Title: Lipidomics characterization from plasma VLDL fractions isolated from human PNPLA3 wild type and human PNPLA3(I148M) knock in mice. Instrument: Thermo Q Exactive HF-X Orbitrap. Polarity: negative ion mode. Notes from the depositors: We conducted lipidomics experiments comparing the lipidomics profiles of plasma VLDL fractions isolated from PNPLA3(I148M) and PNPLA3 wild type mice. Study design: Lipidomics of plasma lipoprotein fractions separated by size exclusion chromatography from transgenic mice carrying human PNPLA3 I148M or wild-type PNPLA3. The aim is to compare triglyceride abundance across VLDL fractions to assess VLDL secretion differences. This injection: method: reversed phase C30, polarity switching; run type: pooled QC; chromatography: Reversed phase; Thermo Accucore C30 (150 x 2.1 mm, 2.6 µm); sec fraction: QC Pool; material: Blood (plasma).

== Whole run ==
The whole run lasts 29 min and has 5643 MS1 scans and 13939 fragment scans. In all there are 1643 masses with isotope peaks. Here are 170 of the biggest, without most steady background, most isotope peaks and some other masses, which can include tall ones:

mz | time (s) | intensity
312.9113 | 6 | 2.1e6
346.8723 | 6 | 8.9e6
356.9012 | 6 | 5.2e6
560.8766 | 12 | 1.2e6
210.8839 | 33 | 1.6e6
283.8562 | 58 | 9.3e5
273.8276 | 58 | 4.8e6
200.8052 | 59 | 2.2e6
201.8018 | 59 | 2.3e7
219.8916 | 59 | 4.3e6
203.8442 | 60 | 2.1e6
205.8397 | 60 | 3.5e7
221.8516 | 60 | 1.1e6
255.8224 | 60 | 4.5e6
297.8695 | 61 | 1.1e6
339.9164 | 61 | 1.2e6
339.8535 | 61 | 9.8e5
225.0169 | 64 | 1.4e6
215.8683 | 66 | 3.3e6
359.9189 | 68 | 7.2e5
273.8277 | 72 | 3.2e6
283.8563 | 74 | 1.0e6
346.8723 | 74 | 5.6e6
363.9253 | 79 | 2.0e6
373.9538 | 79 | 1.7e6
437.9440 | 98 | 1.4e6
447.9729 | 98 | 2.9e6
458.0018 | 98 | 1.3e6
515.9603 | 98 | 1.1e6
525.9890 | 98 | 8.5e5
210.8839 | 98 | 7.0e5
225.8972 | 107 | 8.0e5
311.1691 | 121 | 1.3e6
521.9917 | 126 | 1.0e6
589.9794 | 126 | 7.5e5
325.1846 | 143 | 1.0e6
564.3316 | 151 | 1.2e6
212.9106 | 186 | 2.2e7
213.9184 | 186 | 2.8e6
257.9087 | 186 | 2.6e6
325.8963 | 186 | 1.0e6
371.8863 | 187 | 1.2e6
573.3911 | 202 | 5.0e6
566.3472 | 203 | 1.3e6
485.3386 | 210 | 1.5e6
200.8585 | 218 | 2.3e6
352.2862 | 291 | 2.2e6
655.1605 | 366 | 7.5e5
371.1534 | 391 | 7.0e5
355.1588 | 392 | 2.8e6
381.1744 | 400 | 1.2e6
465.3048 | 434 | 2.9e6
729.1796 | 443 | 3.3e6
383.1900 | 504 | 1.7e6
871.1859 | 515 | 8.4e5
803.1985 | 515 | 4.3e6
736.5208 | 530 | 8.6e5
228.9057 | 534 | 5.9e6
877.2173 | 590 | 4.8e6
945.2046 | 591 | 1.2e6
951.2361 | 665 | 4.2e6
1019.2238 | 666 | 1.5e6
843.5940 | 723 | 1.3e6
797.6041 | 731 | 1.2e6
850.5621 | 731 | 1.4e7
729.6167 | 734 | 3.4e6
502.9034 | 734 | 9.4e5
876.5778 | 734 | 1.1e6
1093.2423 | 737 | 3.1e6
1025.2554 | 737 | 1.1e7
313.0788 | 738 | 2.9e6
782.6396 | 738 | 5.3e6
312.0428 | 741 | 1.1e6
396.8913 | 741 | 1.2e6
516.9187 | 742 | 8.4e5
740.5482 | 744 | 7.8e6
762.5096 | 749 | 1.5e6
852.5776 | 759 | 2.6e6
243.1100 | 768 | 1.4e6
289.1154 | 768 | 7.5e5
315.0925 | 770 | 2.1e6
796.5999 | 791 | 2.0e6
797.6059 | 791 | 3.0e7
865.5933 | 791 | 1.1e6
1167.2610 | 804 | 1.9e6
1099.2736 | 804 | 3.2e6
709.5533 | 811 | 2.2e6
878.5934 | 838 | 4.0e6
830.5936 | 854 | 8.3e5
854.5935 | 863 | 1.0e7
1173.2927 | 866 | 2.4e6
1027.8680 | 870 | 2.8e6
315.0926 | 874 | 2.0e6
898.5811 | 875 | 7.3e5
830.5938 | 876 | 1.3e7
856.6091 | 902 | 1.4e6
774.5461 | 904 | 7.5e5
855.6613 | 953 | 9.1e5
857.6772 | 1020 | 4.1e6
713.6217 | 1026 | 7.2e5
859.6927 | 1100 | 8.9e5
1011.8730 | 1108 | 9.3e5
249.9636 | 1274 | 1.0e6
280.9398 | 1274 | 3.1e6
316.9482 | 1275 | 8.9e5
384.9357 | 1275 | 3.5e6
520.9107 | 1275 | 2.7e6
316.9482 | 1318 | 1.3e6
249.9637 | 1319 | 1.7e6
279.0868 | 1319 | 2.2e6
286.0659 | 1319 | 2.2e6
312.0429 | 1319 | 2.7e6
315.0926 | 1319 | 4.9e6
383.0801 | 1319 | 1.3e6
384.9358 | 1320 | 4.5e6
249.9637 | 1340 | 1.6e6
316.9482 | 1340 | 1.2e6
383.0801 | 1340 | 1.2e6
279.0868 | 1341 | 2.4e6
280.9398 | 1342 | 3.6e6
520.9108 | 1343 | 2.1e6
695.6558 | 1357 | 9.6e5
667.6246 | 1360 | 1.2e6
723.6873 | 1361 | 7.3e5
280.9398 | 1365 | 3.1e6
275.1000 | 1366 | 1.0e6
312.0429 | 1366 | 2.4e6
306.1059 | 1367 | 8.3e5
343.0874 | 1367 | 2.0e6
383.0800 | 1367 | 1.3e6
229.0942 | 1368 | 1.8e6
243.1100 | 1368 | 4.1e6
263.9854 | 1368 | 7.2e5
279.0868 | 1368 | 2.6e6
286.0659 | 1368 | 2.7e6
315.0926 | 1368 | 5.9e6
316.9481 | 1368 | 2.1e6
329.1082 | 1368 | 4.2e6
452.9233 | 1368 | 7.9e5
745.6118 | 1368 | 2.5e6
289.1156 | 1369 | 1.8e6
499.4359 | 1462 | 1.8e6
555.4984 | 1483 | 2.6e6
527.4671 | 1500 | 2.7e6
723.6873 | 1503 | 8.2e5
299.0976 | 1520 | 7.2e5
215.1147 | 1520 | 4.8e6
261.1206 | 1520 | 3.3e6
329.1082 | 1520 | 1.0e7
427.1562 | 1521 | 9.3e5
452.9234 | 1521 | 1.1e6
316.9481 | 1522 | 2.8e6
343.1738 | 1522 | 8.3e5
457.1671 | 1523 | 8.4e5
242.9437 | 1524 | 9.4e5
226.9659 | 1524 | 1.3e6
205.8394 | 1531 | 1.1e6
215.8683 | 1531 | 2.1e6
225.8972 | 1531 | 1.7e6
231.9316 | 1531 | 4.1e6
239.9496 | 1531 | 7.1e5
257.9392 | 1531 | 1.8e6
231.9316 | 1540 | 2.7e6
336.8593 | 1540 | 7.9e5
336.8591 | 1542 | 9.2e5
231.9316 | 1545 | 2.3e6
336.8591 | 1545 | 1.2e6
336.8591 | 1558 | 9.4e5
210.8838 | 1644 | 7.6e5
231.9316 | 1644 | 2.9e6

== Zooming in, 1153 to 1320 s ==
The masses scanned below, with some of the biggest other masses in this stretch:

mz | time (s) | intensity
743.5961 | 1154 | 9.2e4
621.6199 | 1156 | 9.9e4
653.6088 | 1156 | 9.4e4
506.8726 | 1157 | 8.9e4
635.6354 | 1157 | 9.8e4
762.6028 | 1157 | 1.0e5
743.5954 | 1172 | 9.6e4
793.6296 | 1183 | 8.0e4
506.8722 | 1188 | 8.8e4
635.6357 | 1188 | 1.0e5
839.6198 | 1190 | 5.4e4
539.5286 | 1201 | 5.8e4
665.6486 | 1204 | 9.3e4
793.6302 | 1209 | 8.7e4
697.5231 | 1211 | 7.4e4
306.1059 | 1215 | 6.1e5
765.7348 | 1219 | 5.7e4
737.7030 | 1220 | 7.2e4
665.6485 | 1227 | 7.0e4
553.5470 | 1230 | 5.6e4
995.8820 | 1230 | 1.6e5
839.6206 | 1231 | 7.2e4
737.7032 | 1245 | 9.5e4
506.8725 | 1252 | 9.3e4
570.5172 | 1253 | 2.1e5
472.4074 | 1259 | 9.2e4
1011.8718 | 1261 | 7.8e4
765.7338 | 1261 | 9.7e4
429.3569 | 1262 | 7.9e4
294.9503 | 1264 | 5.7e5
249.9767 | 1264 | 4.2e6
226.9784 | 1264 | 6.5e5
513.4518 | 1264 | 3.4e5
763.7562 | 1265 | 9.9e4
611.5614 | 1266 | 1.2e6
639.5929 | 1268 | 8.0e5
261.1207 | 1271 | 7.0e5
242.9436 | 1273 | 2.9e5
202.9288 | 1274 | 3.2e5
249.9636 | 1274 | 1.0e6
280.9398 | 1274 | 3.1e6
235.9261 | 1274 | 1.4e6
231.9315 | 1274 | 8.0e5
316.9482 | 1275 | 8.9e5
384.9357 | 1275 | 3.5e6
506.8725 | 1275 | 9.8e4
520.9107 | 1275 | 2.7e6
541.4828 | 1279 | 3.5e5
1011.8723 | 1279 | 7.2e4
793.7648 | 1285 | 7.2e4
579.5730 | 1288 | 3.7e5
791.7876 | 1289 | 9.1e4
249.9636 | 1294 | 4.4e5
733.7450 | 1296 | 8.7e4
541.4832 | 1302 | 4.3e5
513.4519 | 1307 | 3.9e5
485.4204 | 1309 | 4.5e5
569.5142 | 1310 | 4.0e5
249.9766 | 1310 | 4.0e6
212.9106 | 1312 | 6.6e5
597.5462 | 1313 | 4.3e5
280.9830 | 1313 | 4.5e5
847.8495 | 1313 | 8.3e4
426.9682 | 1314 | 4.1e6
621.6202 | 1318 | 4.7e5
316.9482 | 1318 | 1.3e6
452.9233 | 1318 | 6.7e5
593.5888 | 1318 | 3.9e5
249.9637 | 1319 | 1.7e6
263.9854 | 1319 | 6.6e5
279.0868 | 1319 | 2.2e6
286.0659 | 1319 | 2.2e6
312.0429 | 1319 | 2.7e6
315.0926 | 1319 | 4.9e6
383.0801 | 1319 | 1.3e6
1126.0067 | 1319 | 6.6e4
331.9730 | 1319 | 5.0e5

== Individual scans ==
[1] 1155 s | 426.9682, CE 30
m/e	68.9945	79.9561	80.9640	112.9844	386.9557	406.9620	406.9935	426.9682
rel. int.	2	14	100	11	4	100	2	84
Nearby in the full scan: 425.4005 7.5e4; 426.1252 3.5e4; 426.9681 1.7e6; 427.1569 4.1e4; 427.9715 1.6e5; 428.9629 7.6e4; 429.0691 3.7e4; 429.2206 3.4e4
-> Likely inorganic or metal-containing ion.

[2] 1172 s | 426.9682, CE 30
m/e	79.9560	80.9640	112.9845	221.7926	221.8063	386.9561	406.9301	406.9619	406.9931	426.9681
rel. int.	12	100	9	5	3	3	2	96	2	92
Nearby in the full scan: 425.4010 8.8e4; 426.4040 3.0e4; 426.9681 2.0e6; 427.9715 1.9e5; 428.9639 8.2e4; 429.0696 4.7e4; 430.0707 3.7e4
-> Likely inorganic or metal-containing ion.

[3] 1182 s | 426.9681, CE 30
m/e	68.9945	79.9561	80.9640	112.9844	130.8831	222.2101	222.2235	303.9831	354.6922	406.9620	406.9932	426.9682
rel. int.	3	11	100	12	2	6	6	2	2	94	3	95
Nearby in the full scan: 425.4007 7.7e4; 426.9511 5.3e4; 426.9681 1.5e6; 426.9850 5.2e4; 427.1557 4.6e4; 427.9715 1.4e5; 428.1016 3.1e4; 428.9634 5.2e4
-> Likely inorganic or metal-containing ion.

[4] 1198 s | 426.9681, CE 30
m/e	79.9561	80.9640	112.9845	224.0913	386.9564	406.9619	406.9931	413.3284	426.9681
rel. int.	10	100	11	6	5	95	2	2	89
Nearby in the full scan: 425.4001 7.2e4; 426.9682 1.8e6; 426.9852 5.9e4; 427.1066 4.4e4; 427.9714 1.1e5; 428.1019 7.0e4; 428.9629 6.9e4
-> Likely inorganic or metal-containing ion.

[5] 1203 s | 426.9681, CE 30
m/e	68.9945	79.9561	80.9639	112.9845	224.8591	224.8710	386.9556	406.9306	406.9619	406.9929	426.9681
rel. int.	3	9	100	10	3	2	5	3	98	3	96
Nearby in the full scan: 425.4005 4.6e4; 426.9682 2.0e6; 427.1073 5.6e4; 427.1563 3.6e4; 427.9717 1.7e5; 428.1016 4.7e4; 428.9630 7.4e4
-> Likely inorganic or metal-containing ion.

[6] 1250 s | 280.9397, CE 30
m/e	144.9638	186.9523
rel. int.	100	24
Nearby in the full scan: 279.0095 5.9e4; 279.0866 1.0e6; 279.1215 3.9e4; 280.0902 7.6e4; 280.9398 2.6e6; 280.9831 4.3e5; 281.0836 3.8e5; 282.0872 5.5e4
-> Likely inorganic or metal-containing ion.

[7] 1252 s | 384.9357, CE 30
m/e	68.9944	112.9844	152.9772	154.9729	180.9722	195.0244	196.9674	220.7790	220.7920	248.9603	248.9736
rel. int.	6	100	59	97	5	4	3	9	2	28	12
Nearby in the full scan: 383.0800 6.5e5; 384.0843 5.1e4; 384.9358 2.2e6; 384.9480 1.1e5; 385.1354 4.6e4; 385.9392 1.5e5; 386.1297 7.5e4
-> Likely inorganic or metal-containing ion.

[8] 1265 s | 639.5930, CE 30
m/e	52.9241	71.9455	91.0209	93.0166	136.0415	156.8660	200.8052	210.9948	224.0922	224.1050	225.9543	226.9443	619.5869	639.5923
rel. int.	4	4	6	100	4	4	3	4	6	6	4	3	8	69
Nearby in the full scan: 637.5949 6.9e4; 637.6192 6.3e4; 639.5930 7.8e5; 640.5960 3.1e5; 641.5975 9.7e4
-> Best ion formula, uncertain: C40H79O5-. This ion alone may not settle the call. Some main peaks are unassigned, so the spectrum may be mixed.

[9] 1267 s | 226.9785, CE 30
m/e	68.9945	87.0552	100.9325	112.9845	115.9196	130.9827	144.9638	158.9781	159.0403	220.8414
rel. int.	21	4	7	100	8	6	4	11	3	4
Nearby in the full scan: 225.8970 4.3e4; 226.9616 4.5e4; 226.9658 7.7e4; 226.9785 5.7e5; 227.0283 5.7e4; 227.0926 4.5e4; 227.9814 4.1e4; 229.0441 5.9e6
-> Likely inorganic or metal-containing ion.

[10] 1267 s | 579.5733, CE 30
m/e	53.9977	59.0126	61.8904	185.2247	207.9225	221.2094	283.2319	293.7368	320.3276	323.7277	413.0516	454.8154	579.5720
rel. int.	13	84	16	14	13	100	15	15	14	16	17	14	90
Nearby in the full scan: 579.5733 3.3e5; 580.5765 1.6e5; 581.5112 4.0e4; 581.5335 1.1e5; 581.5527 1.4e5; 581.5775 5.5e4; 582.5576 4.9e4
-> Best ion formula, uncertain: C38H75O3-. A better scan would help confirm this. Some main peaks are unassigned, so the spectrum may be mixed.

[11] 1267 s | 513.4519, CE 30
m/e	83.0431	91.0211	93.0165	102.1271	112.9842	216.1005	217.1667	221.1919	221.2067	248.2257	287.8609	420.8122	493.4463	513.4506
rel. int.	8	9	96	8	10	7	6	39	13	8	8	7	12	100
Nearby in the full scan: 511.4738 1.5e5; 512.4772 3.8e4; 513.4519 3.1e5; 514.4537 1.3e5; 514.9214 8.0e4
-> Best ion formula, uncertain: C31H61O5-. This ion alone may not settle the call.

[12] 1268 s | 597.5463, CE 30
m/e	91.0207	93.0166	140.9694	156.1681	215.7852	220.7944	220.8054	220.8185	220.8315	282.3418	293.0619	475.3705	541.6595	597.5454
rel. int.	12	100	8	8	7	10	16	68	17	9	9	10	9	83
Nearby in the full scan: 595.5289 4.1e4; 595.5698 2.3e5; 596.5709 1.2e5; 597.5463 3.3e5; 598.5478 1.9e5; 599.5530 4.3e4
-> Best ion formula, uncertain: C37H73O5-. This ion alone may not settle the call. Some main peaks are unassigned, so the spectrum may be mixed.

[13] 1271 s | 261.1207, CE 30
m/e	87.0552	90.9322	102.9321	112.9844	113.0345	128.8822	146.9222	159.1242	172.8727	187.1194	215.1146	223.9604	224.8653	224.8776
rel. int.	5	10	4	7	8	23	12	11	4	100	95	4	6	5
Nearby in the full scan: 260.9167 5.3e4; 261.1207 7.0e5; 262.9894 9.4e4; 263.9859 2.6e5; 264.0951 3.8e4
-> Best ion formula, uncertain: C9H17N4O5-.
Annotated peaks: m/z 215.1146 C8H15N4O3- loss of CH2O2; m/z 187.1194 C7H15N4O2- loss of C2H2O3; m/z 159.1242 C6H15N4O- loss of C3H2O4; m/z 113.0345 C4H5N2O2- loss of C5H12N2O3

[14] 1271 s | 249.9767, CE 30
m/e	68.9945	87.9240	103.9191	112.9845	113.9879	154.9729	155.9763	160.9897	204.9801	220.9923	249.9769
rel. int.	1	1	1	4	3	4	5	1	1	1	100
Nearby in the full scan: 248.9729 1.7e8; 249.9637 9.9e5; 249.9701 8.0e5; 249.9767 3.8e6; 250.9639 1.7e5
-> Likely inorganic or metal-containing ion.

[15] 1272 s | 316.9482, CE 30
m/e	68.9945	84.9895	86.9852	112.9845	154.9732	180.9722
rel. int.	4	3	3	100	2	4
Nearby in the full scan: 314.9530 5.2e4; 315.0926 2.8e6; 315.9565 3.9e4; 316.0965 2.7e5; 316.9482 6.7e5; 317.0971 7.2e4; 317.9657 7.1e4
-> Likely inorganic or metal-containing ion.

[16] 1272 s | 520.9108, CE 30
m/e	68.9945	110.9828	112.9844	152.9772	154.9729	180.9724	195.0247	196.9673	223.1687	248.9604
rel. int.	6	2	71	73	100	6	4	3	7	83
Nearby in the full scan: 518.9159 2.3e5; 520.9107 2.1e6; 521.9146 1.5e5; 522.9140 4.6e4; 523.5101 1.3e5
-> Likely inorganic or metal-containing ion.

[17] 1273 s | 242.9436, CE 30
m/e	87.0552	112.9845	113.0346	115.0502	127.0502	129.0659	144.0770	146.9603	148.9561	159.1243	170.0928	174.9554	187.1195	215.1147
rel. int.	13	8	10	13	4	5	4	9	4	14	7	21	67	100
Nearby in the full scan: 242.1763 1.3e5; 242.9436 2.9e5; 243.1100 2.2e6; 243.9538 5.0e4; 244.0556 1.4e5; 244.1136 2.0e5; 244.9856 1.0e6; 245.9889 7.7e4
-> No formula scored well. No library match. The spectrum may be mixed.

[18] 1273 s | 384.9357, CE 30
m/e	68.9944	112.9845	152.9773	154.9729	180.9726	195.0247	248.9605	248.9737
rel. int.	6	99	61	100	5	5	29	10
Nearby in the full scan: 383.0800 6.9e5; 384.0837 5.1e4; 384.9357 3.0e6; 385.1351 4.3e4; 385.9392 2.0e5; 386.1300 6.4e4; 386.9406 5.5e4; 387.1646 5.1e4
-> Likely inorganic or metal-containing ion.

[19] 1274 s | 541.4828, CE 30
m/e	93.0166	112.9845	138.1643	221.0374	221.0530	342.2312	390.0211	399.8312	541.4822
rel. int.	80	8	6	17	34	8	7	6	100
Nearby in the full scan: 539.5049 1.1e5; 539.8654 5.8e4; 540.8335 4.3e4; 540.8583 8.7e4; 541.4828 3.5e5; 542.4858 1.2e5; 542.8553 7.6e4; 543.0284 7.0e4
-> Best ion formula, uncertain: C33H65O5-. This ion alone may not settle the call. Some main peaks are unassigned, so the spectrum may be mixed.

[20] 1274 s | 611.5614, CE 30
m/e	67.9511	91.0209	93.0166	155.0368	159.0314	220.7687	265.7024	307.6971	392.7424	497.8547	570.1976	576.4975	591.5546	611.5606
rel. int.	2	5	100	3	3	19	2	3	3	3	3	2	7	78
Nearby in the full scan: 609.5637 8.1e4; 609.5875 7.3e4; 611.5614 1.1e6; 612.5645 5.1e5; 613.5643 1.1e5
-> Best ion formula, uncertain: C38H75O5-. This ion alone may not settle the call. Some main peaks are unassigned, so the spectrum may be mixed.

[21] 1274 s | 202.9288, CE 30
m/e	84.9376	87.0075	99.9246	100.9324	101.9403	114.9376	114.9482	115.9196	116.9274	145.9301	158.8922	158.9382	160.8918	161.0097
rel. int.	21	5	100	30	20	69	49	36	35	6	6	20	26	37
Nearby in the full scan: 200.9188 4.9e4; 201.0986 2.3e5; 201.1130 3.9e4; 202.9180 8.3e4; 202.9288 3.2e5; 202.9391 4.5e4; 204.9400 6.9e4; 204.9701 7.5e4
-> Likely inorganic or metal-containing ion.

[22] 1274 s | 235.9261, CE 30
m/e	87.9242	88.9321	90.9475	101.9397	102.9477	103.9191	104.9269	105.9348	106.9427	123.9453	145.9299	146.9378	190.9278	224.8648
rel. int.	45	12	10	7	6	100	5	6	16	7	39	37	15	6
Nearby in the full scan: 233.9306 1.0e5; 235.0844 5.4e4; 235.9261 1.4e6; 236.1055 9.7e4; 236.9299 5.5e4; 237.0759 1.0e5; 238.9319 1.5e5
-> Likely inorganic or metal-containing ion.

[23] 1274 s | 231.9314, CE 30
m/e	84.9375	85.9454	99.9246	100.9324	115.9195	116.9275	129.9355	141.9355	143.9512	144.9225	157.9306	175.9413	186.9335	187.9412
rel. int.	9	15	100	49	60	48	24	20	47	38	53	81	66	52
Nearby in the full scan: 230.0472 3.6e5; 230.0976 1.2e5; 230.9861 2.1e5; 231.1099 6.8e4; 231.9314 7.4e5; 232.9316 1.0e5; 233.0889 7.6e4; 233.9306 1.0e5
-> Likely inorganic or metal-containing ion.

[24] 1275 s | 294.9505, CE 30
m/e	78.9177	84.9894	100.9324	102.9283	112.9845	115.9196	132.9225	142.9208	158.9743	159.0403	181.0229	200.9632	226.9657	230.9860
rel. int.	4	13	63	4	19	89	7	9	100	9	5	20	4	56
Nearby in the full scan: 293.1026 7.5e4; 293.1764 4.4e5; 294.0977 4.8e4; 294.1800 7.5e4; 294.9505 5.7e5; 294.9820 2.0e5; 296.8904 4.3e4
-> Likely inorganic or metal-containing ion.

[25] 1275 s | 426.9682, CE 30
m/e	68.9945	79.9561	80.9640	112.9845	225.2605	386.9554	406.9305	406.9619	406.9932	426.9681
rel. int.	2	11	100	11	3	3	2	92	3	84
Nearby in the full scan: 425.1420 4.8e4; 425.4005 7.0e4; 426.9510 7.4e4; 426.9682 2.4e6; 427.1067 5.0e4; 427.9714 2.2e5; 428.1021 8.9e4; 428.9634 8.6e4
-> Likely inorganic or metal-containing ion.

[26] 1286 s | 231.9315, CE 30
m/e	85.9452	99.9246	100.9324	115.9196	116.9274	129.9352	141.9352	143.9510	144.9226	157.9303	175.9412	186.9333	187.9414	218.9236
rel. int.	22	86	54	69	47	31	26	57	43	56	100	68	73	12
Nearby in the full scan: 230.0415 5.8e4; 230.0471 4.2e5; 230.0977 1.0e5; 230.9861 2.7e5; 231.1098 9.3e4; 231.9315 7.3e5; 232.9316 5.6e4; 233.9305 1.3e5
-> Likely inorganic or metal-containing ion.

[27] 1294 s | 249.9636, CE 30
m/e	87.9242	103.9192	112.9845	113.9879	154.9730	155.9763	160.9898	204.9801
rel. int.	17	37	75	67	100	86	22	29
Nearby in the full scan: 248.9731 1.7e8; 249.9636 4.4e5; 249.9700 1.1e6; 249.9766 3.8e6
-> Likely inorganic or metal-containing ion. The spectrum may be mixed.

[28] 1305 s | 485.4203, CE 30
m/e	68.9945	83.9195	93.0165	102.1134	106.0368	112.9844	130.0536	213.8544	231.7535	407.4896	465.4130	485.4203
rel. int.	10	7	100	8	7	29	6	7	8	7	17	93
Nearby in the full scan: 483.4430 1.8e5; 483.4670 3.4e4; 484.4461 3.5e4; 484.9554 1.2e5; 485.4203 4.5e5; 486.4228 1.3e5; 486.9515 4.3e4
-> Best ion formula, uncertain: C29H57O5-. This ion alone may not settle the call. Some main peaks are unassigned, so the spectrum may be mixed.

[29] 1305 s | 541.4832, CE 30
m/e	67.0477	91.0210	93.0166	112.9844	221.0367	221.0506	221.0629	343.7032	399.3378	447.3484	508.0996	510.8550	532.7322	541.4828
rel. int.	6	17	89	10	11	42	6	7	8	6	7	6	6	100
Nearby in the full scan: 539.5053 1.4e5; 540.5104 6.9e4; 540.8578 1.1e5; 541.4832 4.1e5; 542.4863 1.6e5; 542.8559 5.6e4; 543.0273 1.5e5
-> Best ion formula, uncertain: C33H65O5-. This ion alone may not settle the call. Some main peaks are unassigned, so the spectrum may be mixed.

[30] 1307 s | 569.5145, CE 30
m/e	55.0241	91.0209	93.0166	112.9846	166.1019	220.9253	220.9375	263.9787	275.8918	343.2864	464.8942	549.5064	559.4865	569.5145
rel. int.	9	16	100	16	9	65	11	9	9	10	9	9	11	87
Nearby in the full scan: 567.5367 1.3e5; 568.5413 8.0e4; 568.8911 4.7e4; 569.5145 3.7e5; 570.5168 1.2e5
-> Composition C35H69O5-; not identified further. This ion alone may not settle the call. Some main peaks are unassigned, so the spectrum may be mixed.

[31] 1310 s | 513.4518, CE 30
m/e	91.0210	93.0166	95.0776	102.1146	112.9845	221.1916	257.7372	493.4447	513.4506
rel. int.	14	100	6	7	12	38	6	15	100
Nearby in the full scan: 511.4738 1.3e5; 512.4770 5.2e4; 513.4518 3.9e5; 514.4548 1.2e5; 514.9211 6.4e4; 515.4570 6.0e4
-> Composition C31H61O5-; not identified further. This ion alone may not settle the call. Some main peaks are unassigned, so the spectrum may be mixed.

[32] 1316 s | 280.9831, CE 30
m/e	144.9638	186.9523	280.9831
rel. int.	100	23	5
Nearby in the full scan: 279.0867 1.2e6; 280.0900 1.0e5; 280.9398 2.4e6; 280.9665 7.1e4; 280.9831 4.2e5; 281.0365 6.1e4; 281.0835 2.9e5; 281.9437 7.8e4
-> Likely inorganic or metal-containing ion. The spectrum may be mixed.

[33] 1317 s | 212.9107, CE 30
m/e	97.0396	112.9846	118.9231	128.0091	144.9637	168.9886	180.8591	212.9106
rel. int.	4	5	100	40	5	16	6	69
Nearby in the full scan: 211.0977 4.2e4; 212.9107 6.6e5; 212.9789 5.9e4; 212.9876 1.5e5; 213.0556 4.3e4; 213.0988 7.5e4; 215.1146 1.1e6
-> Likely inorganic or metal-containing ion.

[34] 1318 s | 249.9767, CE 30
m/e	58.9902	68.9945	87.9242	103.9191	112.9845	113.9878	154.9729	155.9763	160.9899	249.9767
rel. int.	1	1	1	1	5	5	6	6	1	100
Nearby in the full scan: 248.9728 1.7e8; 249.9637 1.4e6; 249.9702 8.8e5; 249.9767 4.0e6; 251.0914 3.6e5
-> Likely inorganic or metal-containing ion.

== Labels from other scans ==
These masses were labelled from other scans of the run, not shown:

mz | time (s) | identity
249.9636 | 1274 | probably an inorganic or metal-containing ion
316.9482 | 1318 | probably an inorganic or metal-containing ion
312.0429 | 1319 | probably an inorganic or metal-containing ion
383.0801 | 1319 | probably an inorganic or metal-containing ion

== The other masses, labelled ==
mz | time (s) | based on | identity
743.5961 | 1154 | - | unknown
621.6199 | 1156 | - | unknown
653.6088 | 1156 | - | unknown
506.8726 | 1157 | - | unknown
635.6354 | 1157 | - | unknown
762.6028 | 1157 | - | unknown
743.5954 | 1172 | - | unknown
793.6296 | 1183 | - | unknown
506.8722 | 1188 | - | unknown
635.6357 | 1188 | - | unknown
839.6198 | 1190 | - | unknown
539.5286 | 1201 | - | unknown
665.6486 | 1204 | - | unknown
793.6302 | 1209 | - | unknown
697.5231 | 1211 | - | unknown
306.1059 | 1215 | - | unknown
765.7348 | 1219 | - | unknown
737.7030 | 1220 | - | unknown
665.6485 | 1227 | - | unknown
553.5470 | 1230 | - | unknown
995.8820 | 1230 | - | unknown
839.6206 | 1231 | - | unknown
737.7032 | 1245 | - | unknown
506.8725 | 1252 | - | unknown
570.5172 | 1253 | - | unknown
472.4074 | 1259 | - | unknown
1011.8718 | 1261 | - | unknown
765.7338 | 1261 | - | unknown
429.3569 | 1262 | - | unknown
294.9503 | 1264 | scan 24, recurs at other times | probably an inorganic or metal-containing ion (perhaps background, or a peak's tail)
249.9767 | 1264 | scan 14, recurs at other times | probably an inorganic or metal-containing ion (perhaps background, or a peak's tail)
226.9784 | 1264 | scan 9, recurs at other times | probably an inorganic or metal-containing ion (perhaps background, or a peak's tail)
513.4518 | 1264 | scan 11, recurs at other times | tentatively C31H61O5- (perhaps background, or a peak's tail)
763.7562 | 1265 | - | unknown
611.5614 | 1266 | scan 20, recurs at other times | tentatively C38H75O5- (the spectrum may be mixed) (perhaps background, or a peak's tail)
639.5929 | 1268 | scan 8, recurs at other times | tentatively C40H79O5- (the spectrum may be mixed) (perhaps background, or a peak's tail)
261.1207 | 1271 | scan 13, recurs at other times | tentatively C9H17N4O5- (perhaps background, or a peak's tail)
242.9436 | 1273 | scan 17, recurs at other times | unknown (perhaps background, or a peak's tail)
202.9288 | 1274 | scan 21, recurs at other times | probably an inorganic or metal-containing ion (perhaps background, or a peak's tail)
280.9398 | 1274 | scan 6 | probably an inorganic or metal-containing ion
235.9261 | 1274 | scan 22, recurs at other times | probably an inorganic or metal-containing ion (perhaps background, or a peak's tail)
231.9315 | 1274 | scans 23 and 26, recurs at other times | probably an inorganic or metal-containing ion (perhaps background, or a peak's tail)
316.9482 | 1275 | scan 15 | probably an inorganic or metal-containing ion
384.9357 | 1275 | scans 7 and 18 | probably an inorganic or metal-containing ion
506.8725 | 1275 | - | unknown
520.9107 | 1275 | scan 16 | probably an inorganic or metal-containing ion
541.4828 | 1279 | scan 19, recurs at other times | tentatively C33H65O5- (the spectrum may be mixed) (perhaps background, or a peak's tail)
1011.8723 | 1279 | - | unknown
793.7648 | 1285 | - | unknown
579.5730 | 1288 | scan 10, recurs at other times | tentatively C38H75O3- (the spectrum may be mixed) (perhaps background, or a peak's tail)
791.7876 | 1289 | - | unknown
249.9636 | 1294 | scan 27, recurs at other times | probably an inorganic or metal-containing ion (perhaps background, or a peak's tail)
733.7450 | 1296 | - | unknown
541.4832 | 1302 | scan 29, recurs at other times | tentatively C33H65O5- (the spectrum may be mixed) (perhaps background, or a peak's tail)
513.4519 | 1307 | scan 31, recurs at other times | probably C31H61O5- (the spectrum may be mixed) (perhaps background, or a peak's tail)
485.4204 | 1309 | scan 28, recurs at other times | tentatively C29H57O5- (the spectrum may be mixed) (perhaps background, or a peak's tail)
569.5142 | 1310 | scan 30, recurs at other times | probably C35H69O5- (the spectrum may be mixed) (perhaps background, or a peak's tail)
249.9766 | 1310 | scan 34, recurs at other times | probably an inorganic or metal-containing ion (perhaps background, or a peak's tail)
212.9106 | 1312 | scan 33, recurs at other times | probably an inorganic or metal-containing ion (perhaps background, or a peak's tail)
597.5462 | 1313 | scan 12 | tentatively C37H73O5- (the spectrum may be mixed)
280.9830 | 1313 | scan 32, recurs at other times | probably an inorganic or metal-containing ion (perhaps background, or a peak's tail)
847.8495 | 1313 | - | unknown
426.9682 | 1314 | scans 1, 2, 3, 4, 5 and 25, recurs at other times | probably an inorganic or metal-containing ion (perhaps background, or a peak's tail)
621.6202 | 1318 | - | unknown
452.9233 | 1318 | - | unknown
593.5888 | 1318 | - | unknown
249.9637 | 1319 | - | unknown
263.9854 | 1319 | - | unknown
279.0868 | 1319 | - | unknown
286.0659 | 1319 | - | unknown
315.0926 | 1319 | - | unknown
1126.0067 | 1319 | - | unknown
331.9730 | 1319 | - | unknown